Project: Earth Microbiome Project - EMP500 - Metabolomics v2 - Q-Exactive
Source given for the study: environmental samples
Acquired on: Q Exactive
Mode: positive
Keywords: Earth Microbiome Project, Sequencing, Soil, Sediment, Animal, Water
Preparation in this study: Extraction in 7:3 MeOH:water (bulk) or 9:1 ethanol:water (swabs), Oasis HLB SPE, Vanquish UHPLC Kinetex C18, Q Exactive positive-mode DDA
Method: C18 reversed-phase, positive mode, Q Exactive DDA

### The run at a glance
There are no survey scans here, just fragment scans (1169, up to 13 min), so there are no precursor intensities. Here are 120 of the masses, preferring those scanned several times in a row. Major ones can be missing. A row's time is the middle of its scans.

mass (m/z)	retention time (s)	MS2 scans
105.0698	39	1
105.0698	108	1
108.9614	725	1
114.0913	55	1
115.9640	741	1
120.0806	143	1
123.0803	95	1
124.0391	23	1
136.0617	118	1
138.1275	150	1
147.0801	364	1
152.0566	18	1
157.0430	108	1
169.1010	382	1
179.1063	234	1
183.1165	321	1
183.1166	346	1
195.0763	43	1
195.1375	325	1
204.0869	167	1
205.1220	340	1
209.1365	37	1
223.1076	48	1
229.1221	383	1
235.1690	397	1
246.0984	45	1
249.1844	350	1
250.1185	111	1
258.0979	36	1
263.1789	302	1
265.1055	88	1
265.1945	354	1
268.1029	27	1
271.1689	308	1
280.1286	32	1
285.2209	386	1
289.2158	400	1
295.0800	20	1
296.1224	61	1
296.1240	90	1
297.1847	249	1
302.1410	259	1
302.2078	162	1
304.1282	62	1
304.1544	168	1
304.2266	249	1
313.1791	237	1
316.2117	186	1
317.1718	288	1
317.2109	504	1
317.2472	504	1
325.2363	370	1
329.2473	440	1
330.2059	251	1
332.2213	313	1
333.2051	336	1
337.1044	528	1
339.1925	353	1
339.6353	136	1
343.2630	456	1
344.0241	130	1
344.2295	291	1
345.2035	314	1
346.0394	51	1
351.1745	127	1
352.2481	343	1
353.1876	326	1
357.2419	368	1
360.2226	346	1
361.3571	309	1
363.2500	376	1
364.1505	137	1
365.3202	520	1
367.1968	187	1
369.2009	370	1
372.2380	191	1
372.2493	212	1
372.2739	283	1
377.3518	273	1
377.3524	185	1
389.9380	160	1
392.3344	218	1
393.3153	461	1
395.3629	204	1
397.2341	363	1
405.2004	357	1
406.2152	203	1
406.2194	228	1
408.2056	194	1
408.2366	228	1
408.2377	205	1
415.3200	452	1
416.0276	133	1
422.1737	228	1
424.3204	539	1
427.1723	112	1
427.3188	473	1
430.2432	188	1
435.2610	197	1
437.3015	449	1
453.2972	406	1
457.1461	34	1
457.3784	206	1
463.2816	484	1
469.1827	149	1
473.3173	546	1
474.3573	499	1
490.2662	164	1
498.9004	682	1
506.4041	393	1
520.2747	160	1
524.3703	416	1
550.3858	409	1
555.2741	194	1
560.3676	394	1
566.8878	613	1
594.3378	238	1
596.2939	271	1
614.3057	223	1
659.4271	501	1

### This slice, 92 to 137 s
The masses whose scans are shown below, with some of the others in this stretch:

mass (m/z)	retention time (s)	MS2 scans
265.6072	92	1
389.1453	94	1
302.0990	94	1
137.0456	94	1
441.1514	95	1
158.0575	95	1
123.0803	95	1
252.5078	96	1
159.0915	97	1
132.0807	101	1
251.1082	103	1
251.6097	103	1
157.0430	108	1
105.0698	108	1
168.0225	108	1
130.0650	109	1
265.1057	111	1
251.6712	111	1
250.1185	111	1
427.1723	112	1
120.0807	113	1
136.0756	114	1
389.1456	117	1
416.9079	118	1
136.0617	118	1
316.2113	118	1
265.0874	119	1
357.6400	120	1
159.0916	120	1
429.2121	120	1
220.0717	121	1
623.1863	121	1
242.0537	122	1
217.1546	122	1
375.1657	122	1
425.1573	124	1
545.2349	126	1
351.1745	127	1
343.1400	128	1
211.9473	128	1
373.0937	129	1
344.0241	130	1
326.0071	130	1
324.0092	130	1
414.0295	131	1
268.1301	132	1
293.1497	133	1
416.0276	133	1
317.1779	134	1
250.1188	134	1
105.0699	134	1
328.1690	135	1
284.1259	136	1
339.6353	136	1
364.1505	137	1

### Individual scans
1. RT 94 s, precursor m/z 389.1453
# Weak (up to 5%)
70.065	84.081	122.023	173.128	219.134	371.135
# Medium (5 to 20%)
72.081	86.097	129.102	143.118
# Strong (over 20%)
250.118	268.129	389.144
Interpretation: Tentative composition C18H21N4O6+.
Fragment ions:
  m/z 72.081 C4H10N+
  m/z 84.081 C5H10N+
  m/z 86.097 C5H12N+
  m/z 129.102 C6H13N2O+
  m/z 143.118 C7H15N2O+
  m/z 250.118 C12H16N3O3+
  m/z 268.129 C12H18N3O4+
  m/z 371.135 C18H19N4O5+
  m/z 389.144 C18H21N4O6+ precursor

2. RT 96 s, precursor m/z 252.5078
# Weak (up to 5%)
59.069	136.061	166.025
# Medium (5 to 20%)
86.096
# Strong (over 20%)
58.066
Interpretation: Not annotated.

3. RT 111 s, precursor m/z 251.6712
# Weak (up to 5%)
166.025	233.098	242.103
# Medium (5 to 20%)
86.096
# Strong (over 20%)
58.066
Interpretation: Unknown.

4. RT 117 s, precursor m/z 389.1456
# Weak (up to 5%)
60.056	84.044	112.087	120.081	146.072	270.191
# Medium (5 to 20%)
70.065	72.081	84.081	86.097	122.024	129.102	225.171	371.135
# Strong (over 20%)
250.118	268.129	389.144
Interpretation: Tentative composition C18H21N4O6+.
Fragment ions:
  m/z 70.065 C4H8N+
  m/z 72.081 C4H10N+
  m/z 84.081 C5H10N+
  m/z 86.097 C5H12N+
  m/z 122.024 C6H4NO2+
  m/z 129.102 C6H13N2O+
  m/z 250.118 C12H16N3O3+
  m/z 268.129 C12H18N3O4+
  m/z 371.135 C18H19N4O5+
  m/z 389.144 C18H21N4O6+ precursor

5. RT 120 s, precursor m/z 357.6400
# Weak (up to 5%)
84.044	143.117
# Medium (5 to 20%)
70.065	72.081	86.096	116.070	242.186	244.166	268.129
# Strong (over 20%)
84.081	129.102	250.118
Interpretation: Fragments with one fitting formula: 129.102 C6H13N2O+, 116.070 C5H10NO2+, 86.096 C5H12N+, 84.081 C5H10N+, 72.081 C4H10N+, 70.065 C4H8N+.

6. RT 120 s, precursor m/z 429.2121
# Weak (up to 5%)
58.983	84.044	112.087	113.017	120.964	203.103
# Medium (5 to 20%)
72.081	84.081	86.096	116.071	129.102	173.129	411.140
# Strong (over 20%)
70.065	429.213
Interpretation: Fragments with one fitting formula: 173.129 C8H17N2O2+, 129.102 C6H13N2O+, 116.071 C5H10NO2+, 112.087 C5H10N3+, 86.096 C5H12N+, 84.081 C5H10N+, 84.044 C4H6NO+, 72.081 C4H10N+, 70.065 C4H8N+.

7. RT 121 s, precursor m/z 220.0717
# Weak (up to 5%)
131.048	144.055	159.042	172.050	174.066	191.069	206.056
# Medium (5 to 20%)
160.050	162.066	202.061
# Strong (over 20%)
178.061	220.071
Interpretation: C10H10N3O3+; most likely C10H9N3O3 as [M+H]+. No structure assigned.
Fragment ions:
  m/z 160.050 C8H6N3O+
  m/z 162.066 C8H8N3O+
  m/z 172.050 C9H6N3O+
  m/z 174.066 C9H8N3O+
  m/z 178.061 C8H8N3O2+
  m/z 202.061 C10H8N3O2+
  m/z 206.056 C9H8N3O3+
  m/z 220.071 C10H10N3O3+ precursor

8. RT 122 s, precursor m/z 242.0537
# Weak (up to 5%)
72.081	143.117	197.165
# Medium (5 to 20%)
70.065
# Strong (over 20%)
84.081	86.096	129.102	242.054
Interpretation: Elutes with scan 7, and together they fit one molecule, C10H9N3O3, as [M+H]+ there and [M+Na]+ here. The ion is then C10H9N3NaO3+.

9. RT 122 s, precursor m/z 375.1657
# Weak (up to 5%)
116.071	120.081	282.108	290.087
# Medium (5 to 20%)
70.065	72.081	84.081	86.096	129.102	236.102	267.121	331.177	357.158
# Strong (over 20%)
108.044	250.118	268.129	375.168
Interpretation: Formula candidates: C18H23N4O5+, score 0.83. If right, neutral C18H22N4O5, [M+H]+. If C18H23N4O5+: fragment formulas: 331.177 C17H23N4O3+, 268.129 C12H18N3O4+, 250.118 C12H16N3O3+, 236.102 C11H14N3O3+, 129.102 C6H13N2O+, 108.044 C6H6NO+, 86.096 C5H12N+, 84.081 C5H10N+, 72.081 C4H10N+, 70.065 C4H8N+.

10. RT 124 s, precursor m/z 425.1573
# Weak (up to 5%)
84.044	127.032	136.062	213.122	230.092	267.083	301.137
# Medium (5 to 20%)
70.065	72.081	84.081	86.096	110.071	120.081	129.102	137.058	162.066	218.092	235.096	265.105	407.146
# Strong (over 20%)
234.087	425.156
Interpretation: Neutral losses: H2O to 407.146. Fragments with one fitting formula: 136.062 C5H6N5+, 129.102 C6H13N2O+, 120.081 C8H10N+, 110.071 C5H8N3+, 86.096 C5H12N+, 84.081 C5H10N+, 84.044 C4H6NO+, 72.081 C4H10N+, 70.065 C4H8N+.

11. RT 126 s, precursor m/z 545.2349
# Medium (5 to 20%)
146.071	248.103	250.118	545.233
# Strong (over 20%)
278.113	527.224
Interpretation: Neutral losses: H2O to 527.224. Formula candidates: C25H33N6O8+, score 0.50. If right, neutral C25H32N6O8, [M+H]+. If C25H33N6O8+: fragments: 527.224 C25H31N6O7+, 278.113 C13H16N3O4+, 250.118 C12H16N3O3+, 248.103 C12H14N3O3+, 146.071 C8H8N3+.

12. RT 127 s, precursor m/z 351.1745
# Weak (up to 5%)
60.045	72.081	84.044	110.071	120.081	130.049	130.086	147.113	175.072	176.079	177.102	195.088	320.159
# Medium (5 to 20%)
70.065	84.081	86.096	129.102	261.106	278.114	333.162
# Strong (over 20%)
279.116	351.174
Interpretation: Fragments with one fitting formula: 147.113 C6H15N2O2+, 130.086 C6H12NO2+, 129.102 C6H13N2O+, 120.081 C8H10N+, 110.071 C5H8N3+, 86.096 C5H12N+, 84.081 C5H10N+, 84.044 C4H6NO+, 72.081 C4H10N+, 70.065 C4H8N+, 60.045 C2H6NO+. Formula candidates: C18H27N2O3S+, score 0.39.

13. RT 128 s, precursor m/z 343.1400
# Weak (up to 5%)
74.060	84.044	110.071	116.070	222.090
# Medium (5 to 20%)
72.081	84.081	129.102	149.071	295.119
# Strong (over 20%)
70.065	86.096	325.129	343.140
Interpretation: Level 4: C17H18N4O4 | [M+H]+.
Fragment ions:
  m/z 70.065 C4H8N+
  m/z 72.081 C4H10N+
  m/z 84.044 C4H6NO+
  m/z 84.081 C5H10N+
  m/z 86.096 C5H12N+
  m/z 129.102 C6H13N2O+
  m/z 149.071 C8H9N2O+
  m/z 295.119 C16H15N4O2+
  m/z 325.129 C17H17N4O3+
  m/z 343.140 C17H19N4O4+ precursor

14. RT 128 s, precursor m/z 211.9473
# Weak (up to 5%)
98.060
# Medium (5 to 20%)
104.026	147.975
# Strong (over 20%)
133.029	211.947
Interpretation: Formula candidates: C5H8BrClNO+, score 0.09.

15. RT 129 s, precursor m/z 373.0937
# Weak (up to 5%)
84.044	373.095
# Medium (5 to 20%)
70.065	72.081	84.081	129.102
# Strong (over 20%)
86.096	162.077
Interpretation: Fragments with one fitting formula: 162.077 C7H8N5+, 129.102 C6H13N2O+, 86.096 C5H12N+, 84.081 C5H10N+, 72.081 C4H10N+, 70.065 C4H8N+. Formula candidates: C14H19Cl2N6O2+, score 0.12.

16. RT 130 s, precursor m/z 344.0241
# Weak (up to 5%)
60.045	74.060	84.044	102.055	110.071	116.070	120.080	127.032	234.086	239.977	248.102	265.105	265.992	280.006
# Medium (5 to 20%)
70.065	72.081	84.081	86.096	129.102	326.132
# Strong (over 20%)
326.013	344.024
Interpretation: Neutral losses: H2O to 326.013. Fragments with one fitting formula: 129.102 C6H13N2O+, 120.080 C8H10N+, 116.070 C5H10NO2+, 110.071 C5H8N3+, 102.055 C4H8NO2+, 86.096 C5H12N+, 84.081 C5H10N+, 84.044 C4H6NO+, 74.060 C3H8NO+, 72.081 C4H10N+, 70.065 C4H8N+, 60.045 C2H6NO+.

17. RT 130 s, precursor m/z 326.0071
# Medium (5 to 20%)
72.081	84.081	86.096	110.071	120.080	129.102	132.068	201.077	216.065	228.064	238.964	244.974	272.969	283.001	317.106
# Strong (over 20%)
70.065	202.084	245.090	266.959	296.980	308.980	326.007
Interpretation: Neutral losses: NH3 to 308.980. Fragments with one fitting formula: 120.080 C8H10N+, 110.071 C5H8N3+, 86.096 C5H12N+, 84.081 C5H10N+, 72.081 C4H10N+, 70.065 C4H8N+.

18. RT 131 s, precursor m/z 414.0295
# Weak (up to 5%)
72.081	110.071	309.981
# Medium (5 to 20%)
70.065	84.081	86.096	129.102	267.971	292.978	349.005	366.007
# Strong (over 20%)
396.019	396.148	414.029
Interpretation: Neutral losses: H2O to 396.019. Fragments with one fitting formula: 129.102 C6H13N2O+, 86.096 C5H12N+, 84.081 C5H10N+, 70.065 C4H8N+.

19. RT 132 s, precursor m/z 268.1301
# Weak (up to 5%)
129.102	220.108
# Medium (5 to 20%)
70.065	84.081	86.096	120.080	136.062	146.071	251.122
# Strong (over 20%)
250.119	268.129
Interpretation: Neutral losses: H2O to 250.119. Fragments with one fitting formula: 146.071 C8H8N3+, 136.062 C5H6N5+, 120.080 C8H10N+, 86.096 C5H12N+, 84.081 C5H10N+, 70.065 C4H8N+.

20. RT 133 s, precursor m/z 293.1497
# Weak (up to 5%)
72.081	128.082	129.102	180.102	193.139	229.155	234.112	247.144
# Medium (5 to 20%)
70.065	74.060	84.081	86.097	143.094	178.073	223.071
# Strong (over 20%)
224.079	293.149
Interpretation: Formula candidates: C15H21N2O4+, score 0.86. If right, neutral C15H20N2O4, [M+H]+. If C15H21N2O4+: assigned product ions: 223.071 C10H11N2O4+, 129.102 C6H13N2O+, 86.097 C5H12N+, 84.081 C5H10N+, 74.060 C3H8NO+, 72.081 C4H10N+, 70.065 C4H8N+.

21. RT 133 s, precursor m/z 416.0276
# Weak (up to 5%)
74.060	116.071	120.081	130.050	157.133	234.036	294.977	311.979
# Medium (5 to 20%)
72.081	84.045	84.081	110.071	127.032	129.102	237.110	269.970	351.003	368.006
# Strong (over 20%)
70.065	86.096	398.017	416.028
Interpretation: Neutral losses: H2O to 398.017. Fragments with one fitting formula: 129.102 C6H13N2O+, 110.071 C5H8N3+, 86.096 C5H12N+, 84.081 C5H10N+, 84.045 C4H6NO+, 72.081 C4H10N+, 70.065 C4H8N+.

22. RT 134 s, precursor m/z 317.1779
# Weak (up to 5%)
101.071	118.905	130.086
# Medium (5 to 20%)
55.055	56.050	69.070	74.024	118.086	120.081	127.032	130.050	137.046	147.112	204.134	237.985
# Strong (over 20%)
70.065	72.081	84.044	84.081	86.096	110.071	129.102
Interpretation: Fragments with one fitting formula: 147.112 C6H15N2O2+, 129.102 C6H13N2O+, 120.081 C8H10N+, 118.086 C5H12NO2+, 110.071 C5H8N3+, 86.096 C5H12N+, 84.081 C5H10N+, 84.044 C4H6NO+, 74.024 C2H4NO2+, 72.081 C4H10N+, 70.065 C4H8N+, 69.070 C5H9+, 56.050 C3H6N+, 55.055 C4H7+.

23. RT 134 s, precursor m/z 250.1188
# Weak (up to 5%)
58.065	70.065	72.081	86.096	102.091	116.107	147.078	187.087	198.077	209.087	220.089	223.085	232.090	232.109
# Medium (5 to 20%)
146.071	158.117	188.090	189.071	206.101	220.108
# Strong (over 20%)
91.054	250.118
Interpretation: Neutral losses: H2O to 232.109, CH2O to 220.108. Fragments with one fitting formula: 158.117 C8H16NO2+, 146.071 C8H8N3+, 116.107 C6H14NO+, 102.091 C5H12NO+, 91.054 C7H7+, 86.096 C5H12N+, 72.081 C4H10N+, 70.065 C4H8N+, 58.065 C3H8N+.

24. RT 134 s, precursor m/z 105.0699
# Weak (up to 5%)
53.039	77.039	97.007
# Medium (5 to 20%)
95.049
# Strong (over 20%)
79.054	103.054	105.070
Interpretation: The ion is C8H9+.

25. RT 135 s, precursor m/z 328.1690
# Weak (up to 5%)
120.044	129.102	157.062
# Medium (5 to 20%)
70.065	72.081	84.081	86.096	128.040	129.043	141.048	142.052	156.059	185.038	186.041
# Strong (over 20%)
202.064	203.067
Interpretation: Fragments with one fitting formula: 86.096 C5H12N+, 84.081 C5H10N+, 72.081 C4H10N+, 70.065 C4H8N+.

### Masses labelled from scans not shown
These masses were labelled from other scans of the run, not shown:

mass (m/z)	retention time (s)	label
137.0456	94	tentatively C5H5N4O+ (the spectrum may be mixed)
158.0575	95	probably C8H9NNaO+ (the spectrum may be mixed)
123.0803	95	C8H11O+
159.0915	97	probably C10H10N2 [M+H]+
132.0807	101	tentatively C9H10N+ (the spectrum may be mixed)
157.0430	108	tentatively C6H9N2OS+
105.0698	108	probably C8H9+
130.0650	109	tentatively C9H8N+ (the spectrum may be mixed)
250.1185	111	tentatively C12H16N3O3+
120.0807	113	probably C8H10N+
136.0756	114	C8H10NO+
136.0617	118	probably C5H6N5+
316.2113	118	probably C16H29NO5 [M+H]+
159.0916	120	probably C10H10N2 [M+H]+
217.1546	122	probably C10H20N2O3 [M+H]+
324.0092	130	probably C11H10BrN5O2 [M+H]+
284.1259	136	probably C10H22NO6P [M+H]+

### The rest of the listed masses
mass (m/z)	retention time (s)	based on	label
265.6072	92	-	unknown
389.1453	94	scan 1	tentatively C18H21N4O6+
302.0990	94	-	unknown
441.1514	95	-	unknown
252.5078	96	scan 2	unknown
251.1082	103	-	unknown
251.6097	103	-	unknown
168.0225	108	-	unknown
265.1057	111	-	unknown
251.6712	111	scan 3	unknown
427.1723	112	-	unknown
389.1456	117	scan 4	tentatively C18H21N4O6+
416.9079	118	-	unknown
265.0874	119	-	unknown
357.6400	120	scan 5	unknown
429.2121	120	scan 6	unknown
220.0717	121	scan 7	probably C10H9N3O3 [M+H]+
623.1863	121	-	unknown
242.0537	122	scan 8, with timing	probably [M+Na]+ of the molecule that gives 220.0717 (C10H9N3O3)
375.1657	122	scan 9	unknown
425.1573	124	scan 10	unknown
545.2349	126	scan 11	unknown
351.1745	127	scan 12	unknown
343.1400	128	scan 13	probably C17H18N4O4 [M+H]+
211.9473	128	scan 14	unknown
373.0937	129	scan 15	unknown
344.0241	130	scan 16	unknown
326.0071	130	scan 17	unknown
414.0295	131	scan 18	unknown
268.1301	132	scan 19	unknown
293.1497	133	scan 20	unknown
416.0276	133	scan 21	unknown
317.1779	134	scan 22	unknown
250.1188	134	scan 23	unknown
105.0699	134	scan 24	probably C8H9+
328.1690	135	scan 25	unknown
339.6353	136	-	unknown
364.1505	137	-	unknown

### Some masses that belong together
- At 121 s, 2 masses probably come from one molecule, C10H9N3O3: 220.0717 [M+H]+ and 242.0537 [M+Na]+.